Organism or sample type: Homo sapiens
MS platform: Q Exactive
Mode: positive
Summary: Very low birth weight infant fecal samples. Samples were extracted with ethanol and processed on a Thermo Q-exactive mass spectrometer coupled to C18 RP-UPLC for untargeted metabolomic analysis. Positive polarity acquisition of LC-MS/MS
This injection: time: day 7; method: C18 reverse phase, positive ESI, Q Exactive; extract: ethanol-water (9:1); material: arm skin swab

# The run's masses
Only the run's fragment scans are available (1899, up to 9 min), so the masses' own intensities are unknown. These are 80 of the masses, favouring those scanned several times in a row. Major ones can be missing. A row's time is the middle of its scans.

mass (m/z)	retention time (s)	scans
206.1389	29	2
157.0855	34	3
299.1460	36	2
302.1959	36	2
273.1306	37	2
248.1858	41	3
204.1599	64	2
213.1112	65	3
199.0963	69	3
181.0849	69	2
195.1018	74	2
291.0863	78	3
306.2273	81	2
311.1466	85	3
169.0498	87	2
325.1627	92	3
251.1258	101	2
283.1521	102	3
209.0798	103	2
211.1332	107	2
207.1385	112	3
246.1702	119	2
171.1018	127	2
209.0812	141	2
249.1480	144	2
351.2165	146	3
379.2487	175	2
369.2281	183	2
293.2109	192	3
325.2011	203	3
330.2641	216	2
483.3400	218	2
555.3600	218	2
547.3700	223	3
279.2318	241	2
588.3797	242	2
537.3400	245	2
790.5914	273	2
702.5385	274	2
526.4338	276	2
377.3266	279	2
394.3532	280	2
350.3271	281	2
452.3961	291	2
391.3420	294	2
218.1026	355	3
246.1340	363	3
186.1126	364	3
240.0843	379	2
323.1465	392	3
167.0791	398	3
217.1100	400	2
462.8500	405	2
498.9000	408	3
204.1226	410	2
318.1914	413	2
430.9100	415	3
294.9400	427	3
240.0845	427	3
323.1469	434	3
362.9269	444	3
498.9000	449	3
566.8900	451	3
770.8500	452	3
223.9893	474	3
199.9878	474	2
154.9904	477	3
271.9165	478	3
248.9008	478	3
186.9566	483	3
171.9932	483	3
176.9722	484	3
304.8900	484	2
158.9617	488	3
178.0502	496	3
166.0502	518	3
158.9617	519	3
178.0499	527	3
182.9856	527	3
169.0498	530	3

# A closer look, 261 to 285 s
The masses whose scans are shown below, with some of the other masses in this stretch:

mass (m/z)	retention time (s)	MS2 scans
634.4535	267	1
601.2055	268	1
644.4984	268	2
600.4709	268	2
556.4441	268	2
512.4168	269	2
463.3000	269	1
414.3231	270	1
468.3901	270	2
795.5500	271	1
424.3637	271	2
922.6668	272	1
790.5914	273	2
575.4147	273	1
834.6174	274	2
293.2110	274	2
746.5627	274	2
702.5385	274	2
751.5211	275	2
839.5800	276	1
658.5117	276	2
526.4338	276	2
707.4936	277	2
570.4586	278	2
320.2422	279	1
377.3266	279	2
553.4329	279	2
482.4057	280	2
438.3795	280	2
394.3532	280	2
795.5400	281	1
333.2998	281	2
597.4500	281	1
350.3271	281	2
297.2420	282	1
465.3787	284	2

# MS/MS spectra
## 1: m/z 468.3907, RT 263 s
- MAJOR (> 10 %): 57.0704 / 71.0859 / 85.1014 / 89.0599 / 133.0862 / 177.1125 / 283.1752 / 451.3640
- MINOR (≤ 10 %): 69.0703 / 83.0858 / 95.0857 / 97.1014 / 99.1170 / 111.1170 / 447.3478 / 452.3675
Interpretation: [M+NH4]+ of C24H50O7; a weak lead is Hexaethylene glycol monododecyl ether, CCCCCCCCCCCCOCCOCCOCCOCCOCCOCCO or something close to it. (p = 0.56). Likely class: Organooxygen compounds.
Annotated peaks: 57.0704 = C4H9+; 69.0703 = C5H9+; 71.0859 = C5H11+; 83.0858 = C6H11+; 85.1014 = C6H13+; 95.0857 = C7H11+; 97.1014 = C7H13+; 99.1170 = C7H15+; 111.1170 = C8H15+; 283.1752 = C12H27O7+; 451.3640 = C24H51O7+ (loss of NH3)

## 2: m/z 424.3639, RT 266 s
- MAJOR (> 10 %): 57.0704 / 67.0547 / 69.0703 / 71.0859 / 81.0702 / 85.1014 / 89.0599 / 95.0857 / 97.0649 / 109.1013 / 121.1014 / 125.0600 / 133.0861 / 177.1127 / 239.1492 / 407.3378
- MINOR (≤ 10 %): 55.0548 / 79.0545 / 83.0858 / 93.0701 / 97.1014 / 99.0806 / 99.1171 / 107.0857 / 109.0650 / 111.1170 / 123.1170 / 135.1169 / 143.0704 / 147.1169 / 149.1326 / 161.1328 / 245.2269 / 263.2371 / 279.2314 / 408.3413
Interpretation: [M+NH4]+ of C22H46O6; a weak lead is Laureth-5, CCCCCCCCCCCCOCCOCCOCCOCCOCCO or something close to it. (p = 0.53). Likely class: Organooxygen compounds.
Annotated peaks: 55.0548 = C4H7+; 57.0704 = C4H9+; 67.0547 = C5H7+; 69.0703 = C5H9+; 71.0859 = C5H11+; 79.0545 = C6H7+; 81.0702 = C6H9+; 83.0858 = C6H11+; 85.1014 = C6H13+; 93.0701 = C7H9+; 95.0857 = C7H11+; 97.0649 = C6H9O+; 97.1014 = C7H13+; 99.0806 = C6H11O+; 99.1171 = C7H15+; 107.0857 = C8H11+; 109.0650 = C7H9O+; 109.1013 = C8H13+; 111.1170 = C8H15+; 123.1170 = C9H15+; 125.0600 = C7H9O2+; 135.1169 = C10H15+; 143.0704 = C7H11O3+; 147.1169 = C11H15+; 149.1326 = C11H17+; 161.1328 = C12H17+; 239.1492 = C10H23O6+; 407.3378 = C22H47O6+ (loss of NH3)

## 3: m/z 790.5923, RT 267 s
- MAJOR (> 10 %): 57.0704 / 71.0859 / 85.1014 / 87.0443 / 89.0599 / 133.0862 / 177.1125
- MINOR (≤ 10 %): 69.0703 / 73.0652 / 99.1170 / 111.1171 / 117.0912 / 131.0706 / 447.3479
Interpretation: Likely formula C39H80O14 ([M+NH4]+, ion C39H84NO14+). (p = 0.90). Likely class: Organooxygen compounds.
Annotated peaks: 57.0704 = C4H9+; 69.0703 = C5H9+; 71.0859 = C5H11+; 73.0652 = C4H9O+; 85.1014 = C6H13+; 87.0443 = C4H7O2+; 89.0599 = C4H9O2+; 99.1170 = C7H15+; 111.1171 = C8H15+; 117.0912 = C6H13O2+; 131.0706 = C6H11O3+; 177.1125 = C8H17O4+
Structure candidates for C39H80O14 [M+NH4]+, most likely first: 0.26 CCCCCCCCCCCCCOCCOCCOCCOCCOCCOCCOCCOCCOCCOCCOCCOCCOCCO; 0.05 CC(C)CCCCCCCCCCOCCOCCOCCOCCOCCOCCOCCOCCOCCOCCOCCOCCOCCO; 0.69 something else

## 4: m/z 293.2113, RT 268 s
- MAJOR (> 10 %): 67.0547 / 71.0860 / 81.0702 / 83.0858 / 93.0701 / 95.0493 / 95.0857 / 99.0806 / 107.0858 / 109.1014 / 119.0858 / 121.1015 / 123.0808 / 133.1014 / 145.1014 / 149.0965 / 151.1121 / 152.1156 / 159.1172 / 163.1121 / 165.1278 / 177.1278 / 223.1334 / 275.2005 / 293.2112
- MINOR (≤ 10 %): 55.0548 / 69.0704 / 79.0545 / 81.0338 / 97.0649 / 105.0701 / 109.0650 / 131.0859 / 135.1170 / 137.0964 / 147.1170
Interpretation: The ion is C18H29O3+. (p = 1.00).
Annotated peaks: 55.0548 = C4H7+; 67.0547 = C5H7+; 69.0704 = C5H9+; 71.0860 = C5H11+; 79.0545 = C6H7+; 81.0338 = C5H5O+; 81.0702 = C6H9+; 83.0858 = C6H11+; 93.0701 = C7H9+; 95.0493 = C6H7O+; 95.0857 = C7H11+; 97.0649 = C6H9O+; 99.0806 = C6H11O+; 105.0701 = C8H9+; 107.0858 = C8H11+; 109.0650 = C7H9O+; 109.1014 = C8H13+; 119.0858 = C9H11+; 131.0859 = C10H11+; 135.1170 = C10H15+; 137.0964 = C9H13O+; 145.1014 = C11H13+; 147.1170 = C11H15+; 151.1121 = C10H15O+; 159.1172 = C12H15+; 163.1121 = C11H15O+; 165.1278 = C11H17O+; 177.1278 = C12H17O+; 223.1334 = C13H19O3+ (loss of C5H10); 275.2005 = C18H27O2+ (loss of H2O); 293.2112 = precursor

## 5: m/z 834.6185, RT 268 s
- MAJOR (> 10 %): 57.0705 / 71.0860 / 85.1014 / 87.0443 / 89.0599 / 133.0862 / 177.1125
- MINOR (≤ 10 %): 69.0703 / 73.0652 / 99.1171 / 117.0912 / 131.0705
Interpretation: Likely formula C41H84O15 ([M+NH4]+, ion C41H88NO15+). (p = 0.83). Likely class: Organooxygen compounds.
Annotated peaks: 57.0705 = C4H9+; 69.0703 = C5H9+; 71.0860 = C5H11+; 73.0652 = C4H9O+; 85.1014 = C6H13+; 87.0443 = C4H7O2+; 89.0599 = C4H9O2+; 99.1171 = C7H15+; 117.0912 = C6H13O2+; 131.0705 = C6H11O3+; 177.1125 = C8H17O4+
Structure candidates for C41H84O15 [M+NH4]+, most likely first: 0.28 CCCCCCCCCCCCCOCCOCCOCCOCCOCCOCCOCCOCCOCCOCCOCCOCCOCCOCCO; 0.06 CC(C)CCCCCCCCCCOCCOCCOCCOCCOCCOCCOCCOCCOCCOCCOCCOCCOCCOCCO; 0.66 something else

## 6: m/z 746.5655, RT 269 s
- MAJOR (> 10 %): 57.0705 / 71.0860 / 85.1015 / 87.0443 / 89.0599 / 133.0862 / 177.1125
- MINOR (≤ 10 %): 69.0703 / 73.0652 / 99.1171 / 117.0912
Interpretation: Likely formula C37H76O13 ([M+NH4]+, ion C37H80NO13+). (p = 0.98). Likely class: Organooxygen compounds.
Annotated peaks: 57.0705 = C4H9+; 69.0703 = C5H9+; 71.0860 = C5H11+; 73.0652 = C4H9O+; 85.1015 = C6H13+; 87.0443 = C4H7O2+; 89.0599 = C4H9O2+; 99.1171 = C7H15+; 117.0912 = C6H13O2+; 177.1125 = C8H17O4+

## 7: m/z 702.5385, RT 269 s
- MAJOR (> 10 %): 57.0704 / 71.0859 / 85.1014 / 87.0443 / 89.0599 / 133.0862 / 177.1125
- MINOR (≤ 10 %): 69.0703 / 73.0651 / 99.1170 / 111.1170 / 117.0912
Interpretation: Likely formula C35H72O12 ([M+NH4]+, ion C35H76NO12+). (p = 0.96). Likely class: Organooxygen compounds.
Annotated peaks: 57.0704 = C4H9+; 69.0703 = C5H9+; 71.0859 = C5H11+; 73.0651 = C4H9O+; 85.1014 = C6H13+; 87.0443 = C4H7O2+; 89.0599 = C4H9O2+; 99.1170 = C7H15+; 111.1170 = C8H15+; 117.0912 = C6H13O2+; 177.1125 = C8H17O4+

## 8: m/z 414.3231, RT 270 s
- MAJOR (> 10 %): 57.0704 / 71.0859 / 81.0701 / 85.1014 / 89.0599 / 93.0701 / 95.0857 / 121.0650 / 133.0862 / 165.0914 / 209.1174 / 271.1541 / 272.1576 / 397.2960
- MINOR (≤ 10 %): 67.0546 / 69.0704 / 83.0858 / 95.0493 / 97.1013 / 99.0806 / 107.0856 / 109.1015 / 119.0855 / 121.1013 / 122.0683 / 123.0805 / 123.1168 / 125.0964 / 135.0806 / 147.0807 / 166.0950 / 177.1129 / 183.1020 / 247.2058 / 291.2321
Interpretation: [M+NH4]+ of C23H40O5; a weak lead is nonoxynol 4, CCCCCCCCCc1ccc(OCCOCCOCCOCCO)cc1 or something close to it. (p = 0.51).
Annotated peaks: 57.0704 = C4H9+; 67.0546 = C5H7+; 69.0704 = C5H9+; 71.0859 = C5H11+; 81.0701 = C6H9+; 83.0858 = C6H11+; 85.1014 = C6H13+; 93.0701 = C7H9+; 95.0493 = C6H7O+; 95.0857 = C7H11+; 97.1013 = C7H13+; 99.0806 = C6H11O+; 107.0856 = C8H11+; 109.1015 = C8H13+; 119.0855 = C9H11+; 121.0650 = C8H9O+; 123.1168 = C9H15+; 147.0807 = C10H11O+; 165.0914 = C10H13O2+; 183.1020 = C10H15O3+; 209.1174 = C12H17O3+; 271.1541 = C14H23O5+; 397.2960 = C23H41O5+ (loss of NH3)

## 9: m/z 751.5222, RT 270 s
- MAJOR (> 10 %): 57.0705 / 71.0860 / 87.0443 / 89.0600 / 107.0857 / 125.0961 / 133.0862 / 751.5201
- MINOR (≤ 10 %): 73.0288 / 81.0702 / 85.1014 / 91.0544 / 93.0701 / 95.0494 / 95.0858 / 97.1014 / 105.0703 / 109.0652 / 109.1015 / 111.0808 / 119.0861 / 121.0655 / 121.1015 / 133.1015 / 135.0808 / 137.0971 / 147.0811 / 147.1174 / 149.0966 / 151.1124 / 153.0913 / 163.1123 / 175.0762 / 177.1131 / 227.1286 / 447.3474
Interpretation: Comes out with scan 6, and the two masses fit one molecule, C37H76O13, as [M+NH4]+ there and [M+Na]+ here. That would make the ion C37H76NaO13+.
Annotated peaks: 57.0705 = C4H9+; 71.0860 = C5H11+; 73.0288 = C3H5O2+; 81.0702 = C6H9+; 85.1014 = C6H13+; 87.0443 = C4H7O2+; 89.0600 = C4H9O2+; 91.0544 = C7H7+; 93.0701 = C7H9+; 95.0494 = C6H7O+; 95.0858 = C7H11+; 97.1014 = C7H13+; 105.0703 = C8H9+; 107.0857 = C8H11+; 109.0652 = C7H9O+; 109.1015 = C8H13+; 111.0808 = C7H11O+; 119.0861 = C9H11+; 121.0655 = C8H9O+; 137.0971 = C9H13O+; 147.0811 = C10H11O+; 147.1174 = C11H15+; 151.1124 = C10H15O+; 153.0913 = C9H13O2+; 163.1123 = C11H15O+; 175.0762 = C11H11O2+; 177.1131 = C8H17O4+; 227.1286 = C12H19O4+; 751.5201 = precursor

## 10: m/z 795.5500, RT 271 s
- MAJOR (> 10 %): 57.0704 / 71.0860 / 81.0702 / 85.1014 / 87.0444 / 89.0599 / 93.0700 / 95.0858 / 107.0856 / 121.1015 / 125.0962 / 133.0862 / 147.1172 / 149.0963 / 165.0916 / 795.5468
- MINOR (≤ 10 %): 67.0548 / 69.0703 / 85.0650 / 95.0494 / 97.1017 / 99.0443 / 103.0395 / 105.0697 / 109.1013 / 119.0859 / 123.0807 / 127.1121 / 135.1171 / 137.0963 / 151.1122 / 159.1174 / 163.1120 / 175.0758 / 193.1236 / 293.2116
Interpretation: Appears at about the same time as scan 3, and the two masses fit one molecule, C39H80O14, as [M+NH4]+ there and [M+Na]+ here. The ion is then C39H80NaO14+.
Annotated peaks: 57.0704 = C4H9+; 67.0548 = C5H7+; 69.0703 = C5H9+; 71.0860 = C5H11+; 81.0702 = C6H9+; 85.0650 = C5H9O+; 85.1014 = C6H13+; 87.0444 = C4H7O2+; 89.0599 = C4H9O2+; 93.0700 = C7H9+; 95.0494 = C6H7O+; 95.0858 = C7H11+; 97.1017 = C7H13+; 99.0443 = C5H7O2+; 103.0395 = C4H7O3+; 105.0697 = C8H9+; 107.0856 = C8H11+; 109.1013 = C8H13+; 119.0859 = C9H11+; 127.1121 = C8H15O+; 135.1171 = C10H15+; 137.0963 = C9H13O+; 147.1172 = C11H15+; 151.1122 = C10H15O+; 159.1174 = C12H15+; 163.1120 = C11H15O+; 165.0916 = C10H13O2+; 175.0758 = C11H11O2+; 193.1236 = C12H17O2+; 795.5468 = precursor

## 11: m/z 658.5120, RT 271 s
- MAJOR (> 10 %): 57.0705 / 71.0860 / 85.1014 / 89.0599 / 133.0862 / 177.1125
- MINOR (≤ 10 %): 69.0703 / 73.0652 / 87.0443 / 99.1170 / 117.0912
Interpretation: [M+NH4]+ of C33H68O11; a weak lead is C13-Alcohol-10-ethoxylate, CCCCCCCCCCCCCOCCOCCOCCOCCOCCOCCOCCOCCOCCOCCO or something close to it. (p = 0.53). Likely class: Organooxygen compounds.
Annotated peaks: 57.0705 = C4H9+; 69.0703 = C5H9+; 71.0860 = C5H11+; 73.0652 = C4H9O+; 85.1014 = C6H13+; 87.0443 = C4H7O2+; 89.0599 = C4H9O2+; 99.1170 = C7H15+; 117.0912 = C6H13O2+; 177.1125 = C8H17O4+
Structure candidates for C33H68O11 [M+NH4]+, most likely first: 0.38 C13-Alcohol-10-ethoxylate, CCCCCCCCCCCCCOCCOCCOCCOCCOCCOCCOCCOCCOCCOCCO; 0.04 CC(C)CCCCCCCCCCOCCOCCOCCOCCOCCOCCOCCOCCOCCOCCO; 0.58 something else

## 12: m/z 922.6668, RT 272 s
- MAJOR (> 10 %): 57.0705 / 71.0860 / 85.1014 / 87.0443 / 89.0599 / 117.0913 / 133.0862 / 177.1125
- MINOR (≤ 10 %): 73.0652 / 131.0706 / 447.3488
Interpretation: [M+NH4]+ of C45H92O17; a weak lead is CCCCCCCCCCCCCOCCOCCOCCOCCOCCOCCOCCOCCOCCOCCOCCOCCOCCOCCOCCOCCO or something close to it. (p = 0.51).
Annotated peaks: 57.0705 = C4H9+; 71.0860 = C5H11+; 73.0652 = C4H9O+; 85.1014 = C6H13+; 87.0443 = C4H7O2+; 89.0599 = C4H9O2+; 117.0913 = C6H13O2+; 131.0706 = C6H11O3+; 177.1125 = C8H17O4+; 447.3488 = C28H47O4+
Structure candidates for C45H92O17 [M+NH4]+, most likely first: 0.33 CCCCCCCCCCCCCOCCOCCOCCOCCOCCOCCOCCOCCOCCOCCOCCOCCOCCOCCOCCOCCO; 0.09 CC(C)CCCCCCCCCCOCCOCCOCCOCCOCCOCCOCCOCCOCCOCCOCCOCCOCCOCCOCCOCCO; 0.58 something else

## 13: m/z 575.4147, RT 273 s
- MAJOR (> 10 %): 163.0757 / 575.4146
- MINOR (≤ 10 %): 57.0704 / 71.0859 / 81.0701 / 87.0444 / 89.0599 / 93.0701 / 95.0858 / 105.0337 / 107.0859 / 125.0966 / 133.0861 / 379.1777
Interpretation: [M+Na]+ of C29H60O9; a weak lead is CCCCCCCCCCCCCOCCOCCOCCOCCOCCOCCOCCOCCO or something close to it. (p = 0.52). Likely class: Organooxygen compounds. Another ion of the same compound would help confirm this.
Annotated peaks: 57.0704 = C4H9+; 71.0859 = C5H11+; 81.0701 = C6H9+; 87.0444 = C4H7O2+; 89.0599 = C4H9O2+; 93.0701 = C7H9+; 95.0858 = C7H11+; 105.0337 = C7H5O+; 107.0859 = C8H11+; 163.0757 = C10H11O2+; 575.4146 = precursor

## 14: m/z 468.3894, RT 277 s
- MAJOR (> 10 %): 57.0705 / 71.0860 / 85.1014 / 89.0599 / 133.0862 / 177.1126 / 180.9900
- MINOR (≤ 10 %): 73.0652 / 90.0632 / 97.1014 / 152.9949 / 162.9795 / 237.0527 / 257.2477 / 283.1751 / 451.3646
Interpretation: Likely formula C24H50O7 ([M+NH4]+, ion C24H54NO7+). (p = 0.92). Likely class: Organooxygen compounds.
Annotated peaks: 57.0705 = C4H9+; 71.0860 = C5H11+; 73.0652 = C4H9O+; 85.1014 = C6H13+; 97.1014 = C7H13+; 257.2477 = C16H33O2+; 283.1751 = C12H27O7+; 451.3646 = C24H51O7+ (loss of NH3)
Structure candidates for C24H50O7 [M+NH4]+, most likely first: 0.44 Hexaethylene glycol monododecyl ether, CCCCCCCCCCCCOCCOCCOCCOCCOCCOCCO; 0.56 something else

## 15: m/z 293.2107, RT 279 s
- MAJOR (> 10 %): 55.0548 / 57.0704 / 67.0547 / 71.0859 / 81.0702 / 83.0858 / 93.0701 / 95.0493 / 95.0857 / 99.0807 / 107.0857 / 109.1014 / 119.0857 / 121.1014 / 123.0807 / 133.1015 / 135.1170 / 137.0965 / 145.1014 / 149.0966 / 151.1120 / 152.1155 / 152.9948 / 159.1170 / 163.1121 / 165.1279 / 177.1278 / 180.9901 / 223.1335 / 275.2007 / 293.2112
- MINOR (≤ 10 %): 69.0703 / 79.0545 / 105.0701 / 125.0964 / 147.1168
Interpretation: The ion is C18H29O3+. (p = 1.00).
Annotated peaks: 55.0548 = C4H7+; 57.0704 = C4H9+; 67.0547 = C5H7+; 69.0703 = C5H9+; 71.0859 = C5H11+; 79.0545 = C6H7+; 81.0702 = C6H9+; 83.0858 = C6H11+; 93.0701 = C7H9+; 95.0493 = C6H7O+; 95.0857 = C7H11+; 99.0807 = C6H11O+; 105.0701 = C8H9+; 107.0857 = C8H11+; 109.1014 = C8H13+; 119.0857 = C9H11+; 135.1170 = C10H15+; 137.0965 = C9H13O+; 145.1014 = C11H13+; 147.1168 = C11H15+; 151.1120 = C10H15O+; 159.1170 = C12H15+; 163.1121 = C11H15O+; 165.1279 = C11H17O+; 177.1278 = C12H17O+; 223.1335 = C13H19O3+ (loss of C5H10); 275.2007 = C18H27O2+ (loss of H2O); 293.2112 = precursor

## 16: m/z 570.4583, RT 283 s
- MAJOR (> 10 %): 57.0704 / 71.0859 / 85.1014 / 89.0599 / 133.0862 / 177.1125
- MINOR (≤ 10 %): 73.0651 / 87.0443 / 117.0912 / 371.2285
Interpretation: Comes out with scan 13, and the two masses fit one molecule, C29H60O9, as [M+Na]+ there and [M+NH4]+ here. [M+NH4]+ of C29H60O9; a weak lead is CCCCCCCCCCCCCOCCOCCOCCOCCOCCOCCOCCOCCO or something close to it. (p = 0.54). Likely class: Organooxygen compounds.
Annotated peaks: 57.0704 = C4H9+; 71.0859 = C5H11+; 73.0651 = C4H9O+; 85.1014 = C6H13+; 87.0443 = C4H7O2+; 89.0599 = C4H9O2+; 117.0912 = C6H13O2+; 177.1125 = C8H17O4+; 371.2285 = C16H35O9+

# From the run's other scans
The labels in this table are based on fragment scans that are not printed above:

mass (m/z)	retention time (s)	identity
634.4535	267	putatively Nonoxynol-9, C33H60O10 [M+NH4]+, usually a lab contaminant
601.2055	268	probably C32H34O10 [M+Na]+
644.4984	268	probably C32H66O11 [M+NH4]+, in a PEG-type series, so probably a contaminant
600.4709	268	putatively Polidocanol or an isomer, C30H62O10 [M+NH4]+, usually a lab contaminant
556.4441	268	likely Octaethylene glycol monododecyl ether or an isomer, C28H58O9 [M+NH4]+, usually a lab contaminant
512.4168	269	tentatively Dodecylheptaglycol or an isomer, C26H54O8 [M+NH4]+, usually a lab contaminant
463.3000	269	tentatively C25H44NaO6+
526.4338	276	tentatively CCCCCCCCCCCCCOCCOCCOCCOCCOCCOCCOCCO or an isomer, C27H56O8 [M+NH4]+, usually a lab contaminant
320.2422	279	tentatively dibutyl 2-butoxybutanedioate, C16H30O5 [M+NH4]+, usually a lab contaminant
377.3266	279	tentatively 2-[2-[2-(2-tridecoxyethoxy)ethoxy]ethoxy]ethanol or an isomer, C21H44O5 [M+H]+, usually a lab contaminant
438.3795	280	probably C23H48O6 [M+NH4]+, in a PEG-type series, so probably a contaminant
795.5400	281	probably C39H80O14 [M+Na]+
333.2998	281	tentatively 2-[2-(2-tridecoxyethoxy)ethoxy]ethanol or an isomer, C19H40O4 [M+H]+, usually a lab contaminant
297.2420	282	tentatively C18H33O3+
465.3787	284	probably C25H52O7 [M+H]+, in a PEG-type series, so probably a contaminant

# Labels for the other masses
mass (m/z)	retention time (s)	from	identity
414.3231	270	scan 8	tentatively nonoxynol 4 or an isomer, C23H40O5 [M+NH4]+, usually a lab contaminant
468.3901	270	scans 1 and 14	tentatively Hexaethylene glycol monododecyl ether or an isomer, C24H50O7 [M+NH4]+, usually a lab contaminant
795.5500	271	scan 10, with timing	probably [M+Na]+ of the molecule that gives 790.5914 (C39H80O14), in a PEG-type series, so probably a contaminant
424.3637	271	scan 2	tentatively Laureth-5 or an isomer, C22H46O6 [M+NH4]+, usually a lab contaminant
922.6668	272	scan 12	tentatively CCCCCCCCCCCCCOCCOCCOCCOCCOCCOCCOCCOCCOCCOCCOCCOCCOCCOCCOCCOCCO or an isomer, C45H92O17 [M+NH4]+, usually a lab contaminant
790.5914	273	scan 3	probably C39H80O14 [M+NH4]+, in a PEG-type series, so probably a contaminant
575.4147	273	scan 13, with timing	probably [M+Na]+ of the molecule that gives 570.4586 (tentatively CCCCCCCCCCCCCOCCOCCOCCOCCOCCOCCOCCOCCO or an isomer), usually a lab contaminant
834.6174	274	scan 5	probably C41H84O15 [M+NH4]+, in a PEG-type series, so probably a contaminant
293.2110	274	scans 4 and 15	C18H29O3+
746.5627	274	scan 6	probably C37H76O13 [M+NH4]+, in a PEG-type series, so probably a contaminant
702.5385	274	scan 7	probably C35H72O12 [M+NH4]+, in a PEG-type series, so probably a contaminant
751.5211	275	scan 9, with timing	probably [M+Na]+ of the molecule that gives 746.5627 (C37H76O13), in a PEG-type series, so probably a contaminant
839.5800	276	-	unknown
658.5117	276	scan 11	tentatively C13-Alcohol-10-ethoxylate or an isomer, C33H68O11 [M+NH4]+, usually a lab contaminant
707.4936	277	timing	probably [M+Na]+ of the molecule that gives 702.5385 (C35H72O12), in a PEG-type series, so probably a contaminant
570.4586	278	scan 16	tentatively CCCCCCCCCCCCCOCCOCCOCCOCCOCCOCCOCCOCCO or an isomer, C29H60O9 [M+NH4]+, usually a lab contaminant
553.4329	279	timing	probably [M+H]+ of the molecule that gives 570.4586 (tentatively CCCCCCCCCCCCCOCCOCCOCCOCCOCCOCCOCCOCCO or an isomer), usually a lab contaminant
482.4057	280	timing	probably [M+NH4]+ of the molecule that gives 465.3787 (C25H52O7), in a PEG-type series, so probably a contaminant
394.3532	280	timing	probably [M+NH4]+ of the molecule that gives 377.3266 (C21H44O5), usually a lab contaminant
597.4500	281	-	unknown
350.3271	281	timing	probably [M+NH4]+ of the molecule that gives 333.2998 (tentatively 2-[2-(2-tridecoxyethoxy)ethoxy]ethanol or an isomer), usually a lab contaminant

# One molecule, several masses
- At 273 s, 2 masses probably come from one molecule, C39H80O14, in a PEG-type series, so probably a contaminant: 790.5914 [M+NH4]+ and 795.5500 [M+Na]+.
- At 274 s, 2 masses probably come from one molecule, C37H76O13, in a PEG-type series, so probably a contaminant: 746.5627 [M+NH4]+ and 751.5211 [M+Na]+.
- At 274 s, 2 masses probably come from one molecule, C35H72O12, in a PEG-type series, so probably a contaminant: 702.5385 [M+NH4]+ and 707.4936 [M+Na]+.
- At 278 s, 3 masses probably come from one molecule, tentatively CCCCCCCCCCCCCOCCOCCOCCOCCOCCOCCOCCOCCO or an isomer (C29H60O9), usually a lab contaminant: 570.4586 [M+NH4]+, 553.4329 [M+H]+ and 575.4147 [M+Na]+.
- At 279 s, 2 masses probably come from one molecule, tentatively 2-[2-[2-(2-tridecoxyethoxy)ethoxy]ethoxy]ethanol or an isomer (C21H44O5), usually a lab contaminant: 377.3266 [M+H]+ and 394.3532 [M+NH4]+.
- At 281 s, 2 masses probably come from one molecule, tentatively 2-[2-(2-tridecoxyethoxy)ethoxy]ethanol or an isomer (C19H40O4), usually a lab contaminant: 333.2998 [M+H]+ and 350.3271 [M+NH4]+.
- At 284 s, 2 masses probably come from one molecule, C25H52O7, in a PEG-type series, so probably a contaminant: 465.3787 [M+H]+ and 482.4057 [M+NH4]+.